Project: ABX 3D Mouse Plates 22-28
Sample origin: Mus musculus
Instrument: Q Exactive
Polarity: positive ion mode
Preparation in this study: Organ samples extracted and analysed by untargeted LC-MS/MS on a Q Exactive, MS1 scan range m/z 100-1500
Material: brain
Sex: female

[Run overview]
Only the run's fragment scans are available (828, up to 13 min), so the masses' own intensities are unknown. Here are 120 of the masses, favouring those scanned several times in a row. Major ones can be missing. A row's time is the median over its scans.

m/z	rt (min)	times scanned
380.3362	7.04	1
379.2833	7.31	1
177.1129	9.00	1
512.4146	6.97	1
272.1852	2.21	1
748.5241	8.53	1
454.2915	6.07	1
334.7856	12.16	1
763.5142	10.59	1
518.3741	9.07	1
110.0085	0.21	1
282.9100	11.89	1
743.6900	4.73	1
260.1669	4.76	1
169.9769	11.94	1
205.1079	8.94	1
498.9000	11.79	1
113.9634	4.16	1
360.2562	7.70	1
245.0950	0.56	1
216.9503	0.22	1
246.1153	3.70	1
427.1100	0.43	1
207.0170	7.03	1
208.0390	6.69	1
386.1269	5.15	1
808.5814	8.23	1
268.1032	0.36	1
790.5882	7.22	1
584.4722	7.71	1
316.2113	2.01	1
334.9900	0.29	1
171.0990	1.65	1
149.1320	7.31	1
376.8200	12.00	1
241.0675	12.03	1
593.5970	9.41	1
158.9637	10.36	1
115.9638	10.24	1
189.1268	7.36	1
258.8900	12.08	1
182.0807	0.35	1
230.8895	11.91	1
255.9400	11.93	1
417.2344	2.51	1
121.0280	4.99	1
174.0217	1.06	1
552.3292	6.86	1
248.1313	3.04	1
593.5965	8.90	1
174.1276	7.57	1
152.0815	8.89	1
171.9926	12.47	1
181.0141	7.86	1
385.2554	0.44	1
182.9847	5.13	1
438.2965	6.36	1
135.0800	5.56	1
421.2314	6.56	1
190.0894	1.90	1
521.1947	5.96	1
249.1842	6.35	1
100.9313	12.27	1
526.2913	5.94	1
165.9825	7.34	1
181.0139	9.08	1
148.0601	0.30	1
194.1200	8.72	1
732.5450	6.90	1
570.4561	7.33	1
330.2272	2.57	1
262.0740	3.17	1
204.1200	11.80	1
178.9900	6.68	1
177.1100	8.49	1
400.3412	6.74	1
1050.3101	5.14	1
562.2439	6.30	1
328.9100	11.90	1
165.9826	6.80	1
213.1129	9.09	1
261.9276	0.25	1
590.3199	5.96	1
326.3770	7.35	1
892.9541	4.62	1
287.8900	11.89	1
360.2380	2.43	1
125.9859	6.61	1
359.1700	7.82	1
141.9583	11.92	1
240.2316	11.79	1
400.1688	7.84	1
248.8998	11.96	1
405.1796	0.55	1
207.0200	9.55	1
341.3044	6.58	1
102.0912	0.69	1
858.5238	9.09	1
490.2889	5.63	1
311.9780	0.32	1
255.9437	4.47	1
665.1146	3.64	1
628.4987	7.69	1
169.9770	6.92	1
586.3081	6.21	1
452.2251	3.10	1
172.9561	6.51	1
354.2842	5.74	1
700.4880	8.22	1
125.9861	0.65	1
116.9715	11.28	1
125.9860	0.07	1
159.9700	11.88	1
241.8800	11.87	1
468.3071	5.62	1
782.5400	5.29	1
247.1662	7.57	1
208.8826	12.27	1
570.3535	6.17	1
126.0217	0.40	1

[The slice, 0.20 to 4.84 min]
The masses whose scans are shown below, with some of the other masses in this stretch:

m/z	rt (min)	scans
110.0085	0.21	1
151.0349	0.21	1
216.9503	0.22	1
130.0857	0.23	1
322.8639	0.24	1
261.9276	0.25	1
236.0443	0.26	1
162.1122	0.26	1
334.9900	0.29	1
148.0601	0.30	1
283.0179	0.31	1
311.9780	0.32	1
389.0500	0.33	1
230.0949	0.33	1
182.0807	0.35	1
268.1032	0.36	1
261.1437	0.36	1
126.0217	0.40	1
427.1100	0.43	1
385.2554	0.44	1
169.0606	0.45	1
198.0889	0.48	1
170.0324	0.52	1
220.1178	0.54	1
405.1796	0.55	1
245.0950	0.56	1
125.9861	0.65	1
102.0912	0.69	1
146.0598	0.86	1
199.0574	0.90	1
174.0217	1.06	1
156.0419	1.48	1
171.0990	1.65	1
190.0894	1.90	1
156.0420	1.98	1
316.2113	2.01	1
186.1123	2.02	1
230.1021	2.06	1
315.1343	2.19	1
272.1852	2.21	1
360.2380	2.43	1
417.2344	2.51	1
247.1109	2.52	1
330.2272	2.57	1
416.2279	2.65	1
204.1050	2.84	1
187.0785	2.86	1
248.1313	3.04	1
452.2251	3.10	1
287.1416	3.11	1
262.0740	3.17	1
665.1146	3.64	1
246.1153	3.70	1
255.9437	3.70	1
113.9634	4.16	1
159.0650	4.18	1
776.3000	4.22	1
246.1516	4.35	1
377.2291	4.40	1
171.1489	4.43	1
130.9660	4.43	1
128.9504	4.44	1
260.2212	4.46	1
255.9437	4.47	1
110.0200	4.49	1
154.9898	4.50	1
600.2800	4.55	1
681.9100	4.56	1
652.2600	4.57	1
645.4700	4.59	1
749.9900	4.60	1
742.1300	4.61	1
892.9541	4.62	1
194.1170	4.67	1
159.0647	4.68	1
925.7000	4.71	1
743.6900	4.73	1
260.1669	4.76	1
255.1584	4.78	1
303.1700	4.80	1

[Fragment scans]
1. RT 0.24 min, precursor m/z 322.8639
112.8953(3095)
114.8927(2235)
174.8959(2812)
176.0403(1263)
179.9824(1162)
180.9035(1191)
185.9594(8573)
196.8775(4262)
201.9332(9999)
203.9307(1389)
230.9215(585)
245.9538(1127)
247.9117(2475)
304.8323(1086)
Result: Reads as inorganic or metal-containing ion. (p = 0.65)

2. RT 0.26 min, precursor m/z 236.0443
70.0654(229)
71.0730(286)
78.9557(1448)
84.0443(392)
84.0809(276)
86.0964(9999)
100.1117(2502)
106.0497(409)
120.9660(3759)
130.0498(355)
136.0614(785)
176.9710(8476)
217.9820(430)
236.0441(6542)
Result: Ion formula probably C6H16KNO4P+. Another ion of the same compound would help confirm this. (p = 0.88).
Fragment ions: 86.0964 C5H12N+; 100.1117 C6H14N+; 176.9710 C3H7KO4P+ loss of C3H9N; 236.0441 C6H16KNO4P+ precursor

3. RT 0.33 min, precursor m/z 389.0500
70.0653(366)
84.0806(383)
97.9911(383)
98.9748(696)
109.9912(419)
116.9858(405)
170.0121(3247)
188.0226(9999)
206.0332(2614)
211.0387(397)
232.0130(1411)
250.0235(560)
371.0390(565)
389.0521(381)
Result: Formula candidates: C16H13ClF3N2O4+ 0.15. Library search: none.

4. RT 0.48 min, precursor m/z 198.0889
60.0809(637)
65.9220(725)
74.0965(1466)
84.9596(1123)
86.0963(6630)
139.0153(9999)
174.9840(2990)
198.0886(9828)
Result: The ion is C6H17NO4P+. (p = 1.00).
Fragment ions: 60.0809 C3H10N+; 74.0965 C4H12N+; 86.0963 C5H12N+; 139.0153 C3H8O4P+ loss of C3H9N; 198.0886 C6H17NO4P+ precursor

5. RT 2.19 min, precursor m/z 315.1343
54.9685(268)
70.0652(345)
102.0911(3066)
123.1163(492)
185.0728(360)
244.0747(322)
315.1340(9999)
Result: Low-mass fragments fit 123.1163 C9H15+, 102.0911 C5H12NO+, 70.0652 C4H8N+. Formula candidates: C17H19N2O4+ 0.11. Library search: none.

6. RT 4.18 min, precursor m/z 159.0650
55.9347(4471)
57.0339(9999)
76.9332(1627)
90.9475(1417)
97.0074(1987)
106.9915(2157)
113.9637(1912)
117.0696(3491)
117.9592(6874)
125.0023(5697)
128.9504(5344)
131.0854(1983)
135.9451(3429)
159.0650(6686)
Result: Ion formula probably C7H11O4+.

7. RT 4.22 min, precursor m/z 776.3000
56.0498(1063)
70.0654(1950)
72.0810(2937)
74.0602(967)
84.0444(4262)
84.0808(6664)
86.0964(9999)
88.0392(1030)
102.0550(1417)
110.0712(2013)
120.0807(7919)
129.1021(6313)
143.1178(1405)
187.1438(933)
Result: Low-mass fragments fit 143.1178 C7H15N2O+, 129.1021 C6H13N2O+, 120.0807 C8H10N+, 110.0712 C5H8N3+, 102.0550 C4H8NO2+, 88.0392 C3H6NO2+, 86.0964 C5H12N+, 84.0808 C5H10N+, 84.0444 C4H6NO+, 74.0602 C3H8NO+, 72.0810 C4H10N+, 70.0654 C4H8N+, 56.0498 C3H6N+. No formula scored well. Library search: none.

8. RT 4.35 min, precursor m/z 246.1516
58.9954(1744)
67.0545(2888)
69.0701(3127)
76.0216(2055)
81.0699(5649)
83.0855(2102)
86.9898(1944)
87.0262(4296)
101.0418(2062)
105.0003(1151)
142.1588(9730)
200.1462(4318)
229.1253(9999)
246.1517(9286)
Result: Likely 2-octyl-1,3-thiazolidine-4-carboxylic acid, CCCCCCCCC1NC(C(=O)O)CS1 (C12H23NO2S, [M+H]+). (p = 0.70). Class: Carboxylic acids and derivatives.
Possible structures for C12H23NO2S [M+H]+ (probability): 2-octyl-1,3-thiazolidine-4-carboxylic acid, CCCCCCCCC1NC(C(=O)O)CS1, p=70%; none of these, p=30%
Fragment ions: 58.9954 C2H3S+; 67.0545 C5H7+; 69.0701 C5H9+; 76.0216 C2H6NS+; 81.0699 C6H9+; 83.0855 C6H11+; 86.9898 C3H3OS+; 87.0262 C4H7S+; 101.0418 C5H9S+; 105.0003 C3H5O2S+; 142.1588 C9H20N+; 200.1462 C11H22NS+ loss of CH2O2; 229.1253 C12H21O2S+ loss of NH3; 246.1517 C12H24NO2S+ precursor

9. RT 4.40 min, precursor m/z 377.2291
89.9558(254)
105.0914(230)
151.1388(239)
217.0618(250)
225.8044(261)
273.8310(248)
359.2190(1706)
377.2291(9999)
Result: Ion formula probably C20H34NaO5+. (p = 0.86).
Fragment ions: 105.0914 C5H13O2+; 359.2190 C20H32NaO4+ loss of H2O; 377.2291 C20H34NaO5+ precursor

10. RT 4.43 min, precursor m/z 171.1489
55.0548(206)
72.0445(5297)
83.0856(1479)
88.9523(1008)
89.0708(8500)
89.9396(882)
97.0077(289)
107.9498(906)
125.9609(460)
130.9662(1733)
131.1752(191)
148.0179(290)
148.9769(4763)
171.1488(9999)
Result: Tentatively 3-Cyclohexyl-1,1-dimethylurea, CN(C)C(=O)NC1CCCCC1 (C9H18N2O, [M+H]+). (p = 0.59).
Possible structures for C9H18N2O [M+H]+ (probability): 3-Cyclohexyl-1,1-dimethylurea, CN(C)C(=O)NC1CCCCC1, p=59%; none of these, p=41%
Fragment ions: 72.0445 C3H6NO+ loss of C6H13N; 83.0856 C6H11+ loss of C3H8N2O; 89.0708 C3H9N2O+ loss of C6H10; 171.1488 C9H19N2O+ precursor

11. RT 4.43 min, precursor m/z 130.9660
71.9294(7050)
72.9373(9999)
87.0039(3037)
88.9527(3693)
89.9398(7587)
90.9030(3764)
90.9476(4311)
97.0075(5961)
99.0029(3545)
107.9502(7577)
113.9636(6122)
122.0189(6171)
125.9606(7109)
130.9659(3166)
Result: Reads as iron adduct ion (FeC2H5NO2+). (p = 0.97)

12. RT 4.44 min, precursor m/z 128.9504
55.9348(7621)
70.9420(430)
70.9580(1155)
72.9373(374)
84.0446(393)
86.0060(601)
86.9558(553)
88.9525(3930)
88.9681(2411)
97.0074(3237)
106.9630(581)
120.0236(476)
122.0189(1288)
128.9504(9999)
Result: Reads as inorganic or metal-containing ion. (p = 0.80)

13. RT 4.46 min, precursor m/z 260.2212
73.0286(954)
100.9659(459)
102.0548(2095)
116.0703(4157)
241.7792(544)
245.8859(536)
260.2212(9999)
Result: Likely formula C14H29NO3 ([M+H]+, ion C14H30NO3+). (p = 0.87).
Fragment ions: 73.0286 C3H5O2+; 102.0548 C4H8NO2+; 116.0703 C5H10NO2+; 260.2212 C14H30NO3+ precursor

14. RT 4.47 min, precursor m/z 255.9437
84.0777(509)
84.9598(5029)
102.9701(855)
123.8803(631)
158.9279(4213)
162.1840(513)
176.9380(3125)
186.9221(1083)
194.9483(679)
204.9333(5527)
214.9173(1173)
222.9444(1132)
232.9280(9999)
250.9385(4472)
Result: Reads as inorganic or metal-containing ion. (p = 0.80)

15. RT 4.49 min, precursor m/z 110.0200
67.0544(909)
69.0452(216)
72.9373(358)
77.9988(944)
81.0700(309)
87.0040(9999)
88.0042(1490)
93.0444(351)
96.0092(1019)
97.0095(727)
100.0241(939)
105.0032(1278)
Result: Reads as inorganic or metal-containing ion. (p = 0.91)

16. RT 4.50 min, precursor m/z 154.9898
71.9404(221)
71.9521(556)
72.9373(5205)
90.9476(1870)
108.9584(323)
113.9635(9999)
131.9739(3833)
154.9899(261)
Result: Reads as inorganic or metal-containing ion. (p = 0.80)

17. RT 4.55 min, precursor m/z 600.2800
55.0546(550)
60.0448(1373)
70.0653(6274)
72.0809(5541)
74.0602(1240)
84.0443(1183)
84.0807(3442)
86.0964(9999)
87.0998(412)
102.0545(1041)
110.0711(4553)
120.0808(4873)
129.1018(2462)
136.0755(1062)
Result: Low-mass fragments fit 136.0755 C8H10NO+, 129.1018 C6H13N2O+, 120.0808 C8H10N+, 110.0711 C5H8N3+, 102.0545 C4H8NO2+, 86.0964 C5H12N+, 84.0807 C5H10N+, 84.0443 C4H6NO+, 74.0602 C3H8NO+, 72.0809 C4H10N+, 70.0653 C4H8N+, 60.0448 C2H6NO+, 55.0546 C4H7+. No formula scored well. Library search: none.

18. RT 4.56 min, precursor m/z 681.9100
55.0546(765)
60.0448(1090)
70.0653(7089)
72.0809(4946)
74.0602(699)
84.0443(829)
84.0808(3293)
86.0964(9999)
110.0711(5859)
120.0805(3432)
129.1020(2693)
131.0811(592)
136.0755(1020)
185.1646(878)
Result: Low-mass fragments fit 136.0755 C8H10NO+, 131.0811 C5H11N2O2+, 129.1020 C6H13N2O+, 120.0805 C8H10N+, 110.0711 C5H8N3+, 86.0964 C5H12N+, 84.0808 C5H10N+, 84.0443 C4H6NO+, 74.0602 C3H8NO+, 72.0809 C4H10N+, 70.0653 C4H8N+, 60.0448 C2H6NO+, 55.0546 C4H7+. No formula scored well. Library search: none.

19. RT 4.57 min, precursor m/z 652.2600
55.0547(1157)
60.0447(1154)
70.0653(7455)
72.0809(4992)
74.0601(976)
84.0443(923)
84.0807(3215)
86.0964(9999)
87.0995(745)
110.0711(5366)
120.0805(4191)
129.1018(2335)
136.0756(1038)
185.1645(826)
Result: Low-mass fragments fit 136.0756 C8H10NO+, 129.1018 C6H13N2O+, 120.0805 C8H10N+, 110.0711 C5H8N3+, 86.0964 C5H12N+, 84.0807 C5H10N+, 84.0443 C4H6NO+, 74.0601 C3H8NO+, 72.0809 C4H10N+, 70.0653 C4H8N+, 60.0447 C2H6NO+, 55.0547 C4H7+. No formula scored well. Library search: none.

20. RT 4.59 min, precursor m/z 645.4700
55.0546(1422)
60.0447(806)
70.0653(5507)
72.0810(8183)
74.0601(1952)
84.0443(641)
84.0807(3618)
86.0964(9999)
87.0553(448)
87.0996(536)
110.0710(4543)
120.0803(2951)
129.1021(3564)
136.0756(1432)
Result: Low-mass fragments fit 136.0756 C8H10NO+, 129.1021 C6H13N2O+, 120.0803 C8H10N+, 110.0710 C5H8N3+, 86.0964 C5H12N+, 84.0807 C5H10N+, 84.0443 C4H6NO+, 74.0601 C3H8NO+, 72.0810 C4H10N+, 70.0653 C4H8N+, 60.0447 C2H6NO+, 55.0546 C4H7+. No formula scored well. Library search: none.

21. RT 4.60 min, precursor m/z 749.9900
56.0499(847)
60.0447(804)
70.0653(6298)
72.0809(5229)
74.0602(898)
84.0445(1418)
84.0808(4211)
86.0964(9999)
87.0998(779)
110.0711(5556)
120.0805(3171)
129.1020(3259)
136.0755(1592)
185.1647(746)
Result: Low-mass fragments fit 136.0755 C8H10NO+, 129.1020 C6H13N2O+, 120.0805 C8H10N+, 110.0711 C5H8N3+, 86.0964 C5H12N+, 84.0808 C5H10N+, 84.0445 C4H6NO+, 74.0602 C3H8NO+, 72.0809 C4H10N+, 70.0653 C4H8N+, 60.0447 C2H6NO+, 56.0499 C3H6N+. No formula scored well. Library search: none.

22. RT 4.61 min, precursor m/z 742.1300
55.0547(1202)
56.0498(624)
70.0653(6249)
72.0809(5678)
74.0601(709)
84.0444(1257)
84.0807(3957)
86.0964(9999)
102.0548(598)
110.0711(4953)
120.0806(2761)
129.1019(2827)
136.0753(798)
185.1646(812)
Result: Low-mass fragments fit 136.0753 C8H10NO+, 129.1019 C6H13N2O+, 120.0806 C8H10N+, 110.0711 C5H8N3+, 102.0548 C4H8NO2+, 86.0964 C5H12N+, 84.0807 C5H10N+, 84.0444 C4H6NO+, 74.0601 C3H8NO+, 72.0809 C4H10N+, 70.0653 C4H8N+, 56.0498 C3H6N+, 55.0547 C4H7+. No formula scored well. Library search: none.

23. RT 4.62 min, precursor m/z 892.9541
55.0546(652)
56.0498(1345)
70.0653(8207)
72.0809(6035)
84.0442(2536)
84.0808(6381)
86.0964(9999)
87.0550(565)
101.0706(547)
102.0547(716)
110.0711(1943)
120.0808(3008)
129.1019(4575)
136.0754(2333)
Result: Low-mass fragments fit 136.0754 C8H10NO+, 129.1019 C6H13N2O+, 120.0808 C8H10N+, 110.0711 C5H8N3+, 102.0547 C4H8NO2+, 101.0706 C4H9N2O+, 87.0550 C3H7N2O+, 86.0964 C5H12N+, 84.0808 C5H10N+, 84.0442 C4H6NO+, 72.0809 C4H10N+, 70.0653 C4H8N+, 56.0498 C3H6N+, 55.0546 C4H7+. No formula scored well. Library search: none.

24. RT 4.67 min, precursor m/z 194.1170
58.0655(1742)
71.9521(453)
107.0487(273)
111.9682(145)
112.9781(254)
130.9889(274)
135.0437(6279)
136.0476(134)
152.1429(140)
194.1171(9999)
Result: Tentatively (4-carboxyphenyl)methyl-trimethylazanium, C[N+](C)(C)Cc1ccc(C(=O)O)cc1 (C11H16NO2, [M]+). (p = 0.57).
Possible structures for C11H16NO2 [M]+ (probability): (4-carboxyphenyl)methyl-trimethylazanium, C[N+](C)(C)Cc1ccc(C(=O)O)cc1, p=57%; (3-carboxyphenyl)methyl-trimethylazanium, C[N+](C)(C)Cc1cccc(C(=O)O)c1, p=6%; none of these, p=37%
Fragment ions: 58.0655 C3H8N+; 107.0487 C7H7O+ loss of C4H9NO; 135.0437 C8H7O2+ loss of C3H9N; 194.1171 C11H16NO2+ precursor

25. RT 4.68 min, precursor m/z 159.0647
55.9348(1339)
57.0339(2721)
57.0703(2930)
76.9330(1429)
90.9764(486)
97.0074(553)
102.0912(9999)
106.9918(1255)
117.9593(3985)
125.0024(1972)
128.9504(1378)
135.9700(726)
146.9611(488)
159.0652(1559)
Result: Ion formula probably C7H11O4+. This scan alone may not settle the call.

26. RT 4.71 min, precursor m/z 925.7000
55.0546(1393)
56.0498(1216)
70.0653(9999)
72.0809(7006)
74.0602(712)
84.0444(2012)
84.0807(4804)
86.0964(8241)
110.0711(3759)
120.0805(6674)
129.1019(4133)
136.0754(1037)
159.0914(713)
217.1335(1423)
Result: Low-mass fragments fit 159.0914 C10H11N2+, 136.0754 C8H10NO+, 129.1019 C6H13N2O+, 120.0805 C8H10N+, 110.0711 C5H8N3+, 86.0964 C5H12N+, 84.0807 C5H10N+, 84.0444 C4H6NO+, 74.0602 C3H8NO+, 72.0809 C4H10N+, 70.0653 C4H8N+, 56.0498 C3H6N+, 55.0546 C4H7+. No formula scored well. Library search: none.

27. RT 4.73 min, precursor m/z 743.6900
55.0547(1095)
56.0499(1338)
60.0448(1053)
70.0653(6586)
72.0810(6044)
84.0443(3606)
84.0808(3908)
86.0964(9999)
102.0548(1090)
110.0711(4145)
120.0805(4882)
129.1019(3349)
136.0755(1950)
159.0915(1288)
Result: Low-mass fragments fit 159.0915 C10H11N2+, 136.0755 C8H10NO+, 129.1019 C6H13N2O+, 120.0805 C8H10N+, 110.0711 C5H8N3+, 102.0548 C4H8NO2+, 86.0964 C5H12N+, 84.0808 C5H10N+, 84.0443 C4H6NO+, 72.0810 C4H10N+, 70.0653 C4H8N+, 60.0448 C2H6NO+, 56.0499 C3H6N+, 55.0547 C4H7+. No formula scored well. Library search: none.

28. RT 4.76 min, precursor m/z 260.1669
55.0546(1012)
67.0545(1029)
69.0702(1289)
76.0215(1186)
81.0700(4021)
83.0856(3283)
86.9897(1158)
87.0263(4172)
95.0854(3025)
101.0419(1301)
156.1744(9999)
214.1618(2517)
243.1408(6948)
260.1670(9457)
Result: Tentatively 2-nonyl-1,3-thiazolidine-4-carboxylic acid, CCCCCCCCCC1NC(C(=O)O)CS1 (C13H25NO2S, [M+H]+). (p = 0.57).
Possible structures for C13H25NO2S [M+H]+ (probability): 2-nonyl-1,3-thiazolidine-4-carboxylic acid, CCCCCCCCCC1NC(C(=O)O)CS1, p=57%; none of these, p=43%
Fragment ions: 55.0546 C4H7+; 67.0545 C5H7+; 69.0702 C5H9+; 76.0215 C2H6NS+; 81.0700 C6H9+; 83.0856 C6H11+; 86.9897 C3H3OS+; 87.0263 C4H7S+; 95.0854 C7H11+; 101.0419 C5H9S+; 156.1744 C10H22N+; 214.1618 C12H24NS+ loss of CH2O2; 243.1408 C13H23O2S+ loss of NH3; 260.1670 C13H26NO2S+ precursor

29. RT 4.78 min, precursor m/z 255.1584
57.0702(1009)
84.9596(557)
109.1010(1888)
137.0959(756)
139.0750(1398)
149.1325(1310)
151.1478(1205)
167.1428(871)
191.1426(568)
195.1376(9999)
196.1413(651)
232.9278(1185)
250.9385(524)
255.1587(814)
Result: Likely formula C14H22O4 ([M+H]+, ion C14H23O4+). (p = 0.90).
Fragment ions: 57.0702 C4H9+; 109.1010 C8H13+; 137.0959 C9H13O+; 139.0750 C8H11O2+; 149.1325 C11H17+; 151.1478 C11H19+; 167.1428 C11H19O+ loss of C3H4O3; 191.1426 C13H19O+ loss of CH2O2 + H2O; 195.1376 C12H19O2+ loss of C2H4O2; 255.1587 C14H23O4+ precursor

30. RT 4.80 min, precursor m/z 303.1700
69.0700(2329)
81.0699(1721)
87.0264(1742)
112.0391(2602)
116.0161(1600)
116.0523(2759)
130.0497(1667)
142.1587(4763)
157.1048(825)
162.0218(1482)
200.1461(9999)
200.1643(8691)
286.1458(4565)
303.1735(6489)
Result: Ion formula probably C14H27N2O3S+. (p = 0.78).
Fragment ions: 69.0700 C5H9+; 81.0699 C6H9+; 87.0264 C4H7S+; 112.0391 C5H6NO2+; 116.0161 C4H6NOS+; 116.0523 C5H10NS+; 130.0497 C5H8NO3+; 142.1587 C9H20N+; 157.1048 C9H17S+; 162.0218 C5H8NO3S+; 200.1461 C11H22NS+; 200.1643 C11H22NO2+; 286.1458 C14H24NO3S+ loss of NH3; 303.1735 C14H27N2O3S+ precursor

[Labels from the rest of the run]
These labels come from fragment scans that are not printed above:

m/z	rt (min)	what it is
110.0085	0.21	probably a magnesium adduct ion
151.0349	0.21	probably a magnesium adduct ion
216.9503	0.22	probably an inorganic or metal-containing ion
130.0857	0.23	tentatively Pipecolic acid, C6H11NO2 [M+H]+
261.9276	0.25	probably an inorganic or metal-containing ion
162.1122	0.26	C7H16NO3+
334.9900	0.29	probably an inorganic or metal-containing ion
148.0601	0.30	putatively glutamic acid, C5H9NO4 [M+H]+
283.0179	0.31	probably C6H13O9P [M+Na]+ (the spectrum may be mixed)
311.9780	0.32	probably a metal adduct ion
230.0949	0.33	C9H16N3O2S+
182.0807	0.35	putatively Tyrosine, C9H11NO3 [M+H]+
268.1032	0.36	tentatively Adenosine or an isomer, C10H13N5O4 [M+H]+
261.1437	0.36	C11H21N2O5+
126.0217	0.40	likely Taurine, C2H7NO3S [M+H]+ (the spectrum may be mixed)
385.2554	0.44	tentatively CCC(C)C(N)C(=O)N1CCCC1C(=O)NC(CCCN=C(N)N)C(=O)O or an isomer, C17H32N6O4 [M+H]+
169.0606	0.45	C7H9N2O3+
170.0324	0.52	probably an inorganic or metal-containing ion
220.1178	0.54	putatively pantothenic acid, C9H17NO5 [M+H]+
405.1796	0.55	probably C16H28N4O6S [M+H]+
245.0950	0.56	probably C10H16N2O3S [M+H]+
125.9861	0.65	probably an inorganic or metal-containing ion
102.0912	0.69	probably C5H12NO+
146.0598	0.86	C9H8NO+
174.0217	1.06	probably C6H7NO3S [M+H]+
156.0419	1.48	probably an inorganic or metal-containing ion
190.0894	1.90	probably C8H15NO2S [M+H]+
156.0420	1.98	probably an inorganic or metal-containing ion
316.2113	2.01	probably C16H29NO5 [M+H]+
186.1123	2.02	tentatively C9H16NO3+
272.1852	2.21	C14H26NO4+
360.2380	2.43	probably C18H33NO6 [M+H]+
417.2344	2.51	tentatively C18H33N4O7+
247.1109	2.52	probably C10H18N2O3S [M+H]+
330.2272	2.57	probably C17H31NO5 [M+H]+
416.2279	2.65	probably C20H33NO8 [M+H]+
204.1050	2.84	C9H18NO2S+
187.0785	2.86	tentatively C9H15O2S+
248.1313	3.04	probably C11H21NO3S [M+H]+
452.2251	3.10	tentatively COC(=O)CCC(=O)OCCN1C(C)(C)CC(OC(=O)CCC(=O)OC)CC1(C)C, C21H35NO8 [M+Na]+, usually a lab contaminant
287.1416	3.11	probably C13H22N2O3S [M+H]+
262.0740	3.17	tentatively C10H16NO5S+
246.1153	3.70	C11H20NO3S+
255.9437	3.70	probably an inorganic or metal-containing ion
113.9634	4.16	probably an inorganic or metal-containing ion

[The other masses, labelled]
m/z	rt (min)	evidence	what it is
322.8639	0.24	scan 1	probably an inorganic or metal-containing ion
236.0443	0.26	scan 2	tentatively C6H16KNO4P+
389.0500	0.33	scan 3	unlabelled
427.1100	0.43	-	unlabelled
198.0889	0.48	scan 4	C6H17NO4P+
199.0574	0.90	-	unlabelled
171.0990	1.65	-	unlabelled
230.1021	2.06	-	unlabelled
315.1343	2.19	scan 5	unlabelled
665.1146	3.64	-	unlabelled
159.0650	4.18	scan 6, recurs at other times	tentatively C7H11O4+ (perhaps background, or a peak's tail)
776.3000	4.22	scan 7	unlabelled
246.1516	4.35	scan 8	likely 2-octyl-1,3-thiazolidine-4-carboxylic acid, C12H23NO2S [M+H]+
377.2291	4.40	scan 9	tentatively C20H34NaO5+
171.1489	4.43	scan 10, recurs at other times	tentatively 3-Cyclohexyl-1,1-dimethylurea, C9H18N2O [M+H]+ (perhaps background, or a peak's tail)
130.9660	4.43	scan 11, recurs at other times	probably an iron adduct ion (perhaps background, or a peak's tail)
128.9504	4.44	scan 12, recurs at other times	probably an inorganic or metal-containing ion (perhaps background, or a peak's tail)
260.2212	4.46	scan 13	probably C14H29NO3 [M+H]+
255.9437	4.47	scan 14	probably an inorganic or metal-containing ion
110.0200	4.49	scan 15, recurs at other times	probably an inorganic or metal-containing ion (perhaps background, or a peak's tail)
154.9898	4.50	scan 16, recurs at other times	probably an inorganic or metal-containing ion (perhaps background, or a peak's tail)
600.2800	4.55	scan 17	unlabelled
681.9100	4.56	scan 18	unlabelled
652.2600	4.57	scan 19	unlabelled
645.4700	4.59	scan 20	unlabelled
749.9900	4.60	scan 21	unlabelled
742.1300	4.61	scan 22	unlabelled
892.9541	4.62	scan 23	unlabelled
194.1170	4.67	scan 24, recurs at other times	tentatively (4-carboxyphenyl)methyl-trimethylazanium, C11H16NO2 [M]+, usually a lab contaminant (perhaps background, or a peak's tail)
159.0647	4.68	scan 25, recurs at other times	tentatively C7H11O4+ (perhaps background, or a peak's tail)
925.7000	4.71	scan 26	unlabelled
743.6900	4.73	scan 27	unlabelled
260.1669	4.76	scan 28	tentatively 2-nonyl-1,3-thiazolidine-4-carboxylic acid, C13H25NO2S [M+H]+
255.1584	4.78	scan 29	probably C14H22O4 [M+H]+
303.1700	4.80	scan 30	tentatively C14H27N2O3S+